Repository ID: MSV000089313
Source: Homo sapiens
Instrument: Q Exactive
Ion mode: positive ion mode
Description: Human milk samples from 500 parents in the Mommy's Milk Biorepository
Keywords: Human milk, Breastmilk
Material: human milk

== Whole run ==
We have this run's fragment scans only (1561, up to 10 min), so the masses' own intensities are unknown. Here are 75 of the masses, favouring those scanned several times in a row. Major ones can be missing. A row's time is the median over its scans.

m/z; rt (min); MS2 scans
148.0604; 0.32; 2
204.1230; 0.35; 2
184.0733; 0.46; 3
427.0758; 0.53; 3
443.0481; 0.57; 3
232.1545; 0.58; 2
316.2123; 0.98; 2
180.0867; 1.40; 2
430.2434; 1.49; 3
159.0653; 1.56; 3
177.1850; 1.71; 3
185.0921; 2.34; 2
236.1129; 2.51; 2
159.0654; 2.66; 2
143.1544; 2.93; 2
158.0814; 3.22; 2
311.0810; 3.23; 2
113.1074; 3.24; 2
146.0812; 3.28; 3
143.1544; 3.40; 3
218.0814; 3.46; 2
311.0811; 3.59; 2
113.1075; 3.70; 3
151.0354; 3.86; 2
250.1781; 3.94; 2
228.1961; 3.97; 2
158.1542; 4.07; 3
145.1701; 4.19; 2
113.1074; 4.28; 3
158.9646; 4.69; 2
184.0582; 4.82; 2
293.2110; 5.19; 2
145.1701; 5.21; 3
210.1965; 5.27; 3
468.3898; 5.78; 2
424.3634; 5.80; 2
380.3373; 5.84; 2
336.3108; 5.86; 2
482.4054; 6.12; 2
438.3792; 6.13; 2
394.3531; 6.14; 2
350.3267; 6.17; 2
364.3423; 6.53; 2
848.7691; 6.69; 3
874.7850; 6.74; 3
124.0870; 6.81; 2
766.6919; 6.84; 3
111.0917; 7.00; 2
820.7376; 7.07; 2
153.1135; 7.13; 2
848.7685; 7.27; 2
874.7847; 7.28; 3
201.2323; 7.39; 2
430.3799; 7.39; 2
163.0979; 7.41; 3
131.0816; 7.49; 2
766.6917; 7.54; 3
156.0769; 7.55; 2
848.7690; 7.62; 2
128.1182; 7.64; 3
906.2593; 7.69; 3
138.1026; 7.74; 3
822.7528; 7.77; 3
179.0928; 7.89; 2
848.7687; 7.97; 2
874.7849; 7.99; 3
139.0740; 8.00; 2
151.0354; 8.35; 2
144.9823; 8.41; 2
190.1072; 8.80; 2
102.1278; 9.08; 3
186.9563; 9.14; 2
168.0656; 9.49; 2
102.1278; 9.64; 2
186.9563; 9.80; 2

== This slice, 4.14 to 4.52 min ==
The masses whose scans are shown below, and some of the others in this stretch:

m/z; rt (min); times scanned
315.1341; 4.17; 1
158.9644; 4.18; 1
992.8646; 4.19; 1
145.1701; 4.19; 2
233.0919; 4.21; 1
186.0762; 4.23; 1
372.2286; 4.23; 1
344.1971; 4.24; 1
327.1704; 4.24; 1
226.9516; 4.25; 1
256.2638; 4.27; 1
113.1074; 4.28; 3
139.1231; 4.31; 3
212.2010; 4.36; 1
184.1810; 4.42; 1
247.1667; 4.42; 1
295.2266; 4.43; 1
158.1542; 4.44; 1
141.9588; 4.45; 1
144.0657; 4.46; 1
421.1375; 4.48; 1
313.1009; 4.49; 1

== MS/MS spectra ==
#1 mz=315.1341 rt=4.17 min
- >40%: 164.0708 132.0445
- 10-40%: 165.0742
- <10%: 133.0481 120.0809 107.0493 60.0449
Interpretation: Likely COC(=O)Nc1ccc(Cc2ccc(NC(=O)OC)cc2)cc1 (C17H18N2O4, [M+H]+). Estimated probability 0.74. Likely class: Benzene and substituted derivatives.
Chance of each structure for C17H18N2O4 [M+H]+:
- 74% COC(=O)Nc1ccc(Cc2ccc(NC(=O)OC)cc2)cc1
- 26% not listed

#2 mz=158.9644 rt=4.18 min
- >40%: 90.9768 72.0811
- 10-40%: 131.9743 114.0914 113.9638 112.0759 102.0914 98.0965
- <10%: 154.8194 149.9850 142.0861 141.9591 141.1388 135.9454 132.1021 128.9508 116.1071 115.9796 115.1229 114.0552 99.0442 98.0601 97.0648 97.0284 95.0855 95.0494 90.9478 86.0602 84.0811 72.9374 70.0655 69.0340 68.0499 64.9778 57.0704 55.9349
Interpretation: Likely salt cluster ion. A better scan would help confirm this. Estimated probability 0.78.

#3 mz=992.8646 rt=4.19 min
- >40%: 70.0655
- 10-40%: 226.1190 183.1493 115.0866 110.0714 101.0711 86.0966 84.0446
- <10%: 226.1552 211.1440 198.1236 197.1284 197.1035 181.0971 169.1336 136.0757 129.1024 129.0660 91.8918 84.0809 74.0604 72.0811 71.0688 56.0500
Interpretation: Best ion formula, uncertain: C64H114NO6+. Estimated probability 0.84. Likely class: Glycerolipids.

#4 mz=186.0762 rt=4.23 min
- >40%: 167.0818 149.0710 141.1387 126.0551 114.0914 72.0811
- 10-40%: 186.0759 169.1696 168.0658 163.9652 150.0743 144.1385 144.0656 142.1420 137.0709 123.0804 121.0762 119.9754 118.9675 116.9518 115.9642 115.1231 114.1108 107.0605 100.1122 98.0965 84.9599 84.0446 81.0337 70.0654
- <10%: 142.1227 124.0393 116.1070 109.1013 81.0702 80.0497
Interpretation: Neutral losses: H2O to 168.0658, C2H2O to 144.0656, C2H4O2 to 126.0551. Best ion formula, uncertain: C8H12NO4+. Much of the strong signal is not assigned to this ion.

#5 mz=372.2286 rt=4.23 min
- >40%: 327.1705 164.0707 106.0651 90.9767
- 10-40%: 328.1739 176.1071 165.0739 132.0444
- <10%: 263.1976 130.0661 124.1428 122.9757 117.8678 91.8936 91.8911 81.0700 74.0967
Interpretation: Neutral losses: C2H7N to 327.1705. By mass alone: 106.0651 C7H8N+, 74.0967 C4H12N+. No confident formula. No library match.

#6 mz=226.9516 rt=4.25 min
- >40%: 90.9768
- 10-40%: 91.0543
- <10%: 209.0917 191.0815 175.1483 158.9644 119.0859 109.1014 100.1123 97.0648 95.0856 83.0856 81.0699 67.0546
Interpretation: Likely salt cluster ion. Estimated probability 0.97.

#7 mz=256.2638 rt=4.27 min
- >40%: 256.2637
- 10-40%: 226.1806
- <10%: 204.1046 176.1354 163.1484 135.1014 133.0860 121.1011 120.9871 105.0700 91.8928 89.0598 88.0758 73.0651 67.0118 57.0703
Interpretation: Composition C16H34NO+; not identified further. A better scan would help confirm this.

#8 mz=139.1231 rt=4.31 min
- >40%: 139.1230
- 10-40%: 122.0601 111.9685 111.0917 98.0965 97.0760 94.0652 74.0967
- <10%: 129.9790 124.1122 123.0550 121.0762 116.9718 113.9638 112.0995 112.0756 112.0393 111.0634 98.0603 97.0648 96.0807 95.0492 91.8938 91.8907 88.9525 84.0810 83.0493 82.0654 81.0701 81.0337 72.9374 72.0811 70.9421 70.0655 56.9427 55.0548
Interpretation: Neutral losses: C2H4 to 111.0917, C3H6 to 97.0760, C2H7N to 94.0652. Best ion formula, uncertain: C8H15N2+. Estimated probability 0.85.

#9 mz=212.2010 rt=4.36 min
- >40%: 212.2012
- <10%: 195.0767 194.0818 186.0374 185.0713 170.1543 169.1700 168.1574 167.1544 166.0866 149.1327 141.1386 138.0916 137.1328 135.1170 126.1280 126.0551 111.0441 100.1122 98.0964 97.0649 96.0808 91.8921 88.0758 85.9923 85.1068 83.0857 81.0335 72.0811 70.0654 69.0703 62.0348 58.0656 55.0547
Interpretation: Neutral losses: C3H6 to 170.1543. Best ion formula, uncertain: C13H26NO+. Estimated probability 0.90.

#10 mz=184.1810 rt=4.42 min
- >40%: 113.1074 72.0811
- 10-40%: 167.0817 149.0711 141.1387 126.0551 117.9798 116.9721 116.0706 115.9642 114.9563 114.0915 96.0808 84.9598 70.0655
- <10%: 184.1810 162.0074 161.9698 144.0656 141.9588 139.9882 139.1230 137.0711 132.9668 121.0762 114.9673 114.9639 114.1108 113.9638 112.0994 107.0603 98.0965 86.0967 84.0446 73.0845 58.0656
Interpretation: Best ion formula, uncertain: C10H22N3+. Estimated probability 0.56.
Chance of each structure for C10H23N3O [M+H-H2O]+:
- 10% N-[4-(4-aminobutylamino)butyl]acetamide, CC(=O)NCCCCNCCCCN
- 90% not listed

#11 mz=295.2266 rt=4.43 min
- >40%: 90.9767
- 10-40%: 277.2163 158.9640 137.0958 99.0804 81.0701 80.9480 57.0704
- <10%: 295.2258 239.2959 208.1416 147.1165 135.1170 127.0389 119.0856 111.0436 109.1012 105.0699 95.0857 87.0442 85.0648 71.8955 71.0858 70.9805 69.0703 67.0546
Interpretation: Neutral losses: H2O to 277.2163. Best ion formula, uncertain: C18H31O3+. Much of the strong signal is not assigned to this ion.

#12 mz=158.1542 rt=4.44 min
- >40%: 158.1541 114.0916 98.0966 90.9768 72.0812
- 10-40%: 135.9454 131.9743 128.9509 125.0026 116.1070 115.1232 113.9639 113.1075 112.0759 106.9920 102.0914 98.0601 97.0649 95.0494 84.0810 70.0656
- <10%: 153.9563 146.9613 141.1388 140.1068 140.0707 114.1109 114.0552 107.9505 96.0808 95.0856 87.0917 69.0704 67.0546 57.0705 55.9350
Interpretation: Neutral losses: C3H6 to 116.1070, C4H8 to 102.0914. C9H20NO+; most likely C9H19NO as [M+H]+. No structure assigned.

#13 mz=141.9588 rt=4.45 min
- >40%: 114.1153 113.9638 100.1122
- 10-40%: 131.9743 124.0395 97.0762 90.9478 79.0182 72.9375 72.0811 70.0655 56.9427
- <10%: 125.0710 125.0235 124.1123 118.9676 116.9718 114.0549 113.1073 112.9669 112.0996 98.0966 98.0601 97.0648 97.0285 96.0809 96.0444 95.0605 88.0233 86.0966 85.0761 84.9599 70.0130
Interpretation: Likely inorganic or metal-containing ion. A better scan would help confirm this. Estimated probability 0.78.

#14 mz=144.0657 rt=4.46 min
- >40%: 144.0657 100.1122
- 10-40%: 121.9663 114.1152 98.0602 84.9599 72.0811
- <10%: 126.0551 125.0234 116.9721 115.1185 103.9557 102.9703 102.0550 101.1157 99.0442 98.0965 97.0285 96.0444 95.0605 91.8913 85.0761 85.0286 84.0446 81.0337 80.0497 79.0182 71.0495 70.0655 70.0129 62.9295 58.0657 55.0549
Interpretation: Neutral losses: CH2O2 to 98.0602. Composition C6H10NO3+; not identified further. This ion alone may not settle the call. Much of the strong signal is not assigned to this ion.

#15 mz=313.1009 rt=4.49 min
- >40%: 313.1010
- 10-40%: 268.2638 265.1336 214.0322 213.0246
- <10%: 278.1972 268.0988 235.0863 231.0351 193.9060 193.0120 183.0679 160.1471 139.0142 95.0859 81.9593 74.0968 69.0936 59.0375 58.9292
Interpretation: By mass alone: 95.0859 C7H11+, 74.0968 C4H12N+. No confident formula. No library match.

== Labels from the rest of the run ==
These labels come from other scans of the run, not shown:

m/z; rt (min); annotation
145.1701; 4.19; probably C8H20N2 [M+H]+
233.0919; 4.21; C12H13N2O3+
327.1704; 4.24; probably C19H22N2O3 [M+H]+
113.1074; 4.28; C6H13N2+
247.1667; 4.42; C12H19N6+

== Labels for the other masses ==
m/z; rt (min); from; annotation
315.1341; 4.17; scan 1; likely COC(=O)Nc1ccc(Cc2ccc(NC(=O)OC)cc2)cc1, C17H18N2O4 [M+H]+, usually a lab contaminant
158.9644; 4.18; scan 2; probably a salt cluster ion
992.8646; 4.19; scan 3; tentatively C64H114NO6+
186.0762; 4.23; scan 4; tentatively C8H12NO4+ (the spectrum may be mixed)
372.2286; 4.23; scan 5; unlabelled
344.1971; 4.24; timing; probably [M+NH4]+ of the molecule that gives 327.1704 (C19H22N2O3)
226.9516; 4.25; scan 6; probably a salt cluster ion
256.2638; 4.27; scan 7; probably C16H34NO+
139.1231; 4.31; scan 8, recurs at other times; tentatively C8H15N2+ (perhaps background, or a peak's tail)
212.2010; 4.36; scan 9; tentatively C13H26NO+
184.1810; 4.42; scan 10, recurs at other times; tentatively C10H22N3+ (perhaps background, or a peak's tail)
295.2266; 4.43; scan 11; tentatively C18H31O3+ (the spectrum may be mixed)
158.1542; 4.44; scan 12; probably C9H19NO [M+H]+
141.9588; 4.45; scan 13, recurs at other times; probably an inorganic or metal-containing ion (perhaps background, or a peak's tail)
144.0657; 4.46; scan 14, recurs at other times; probably C6H10NO3+ (the spectrum may be mixed) (perhaps background, or a peak's tail)
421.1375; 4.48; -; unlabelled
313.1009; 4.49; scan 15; unlabelled

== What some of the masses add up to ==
- At 4.24 min, 2 masses probably come from one molecule, C19H22N2O3: 327.1704 [M+H]+ and 344.1971 [M+NH4]+.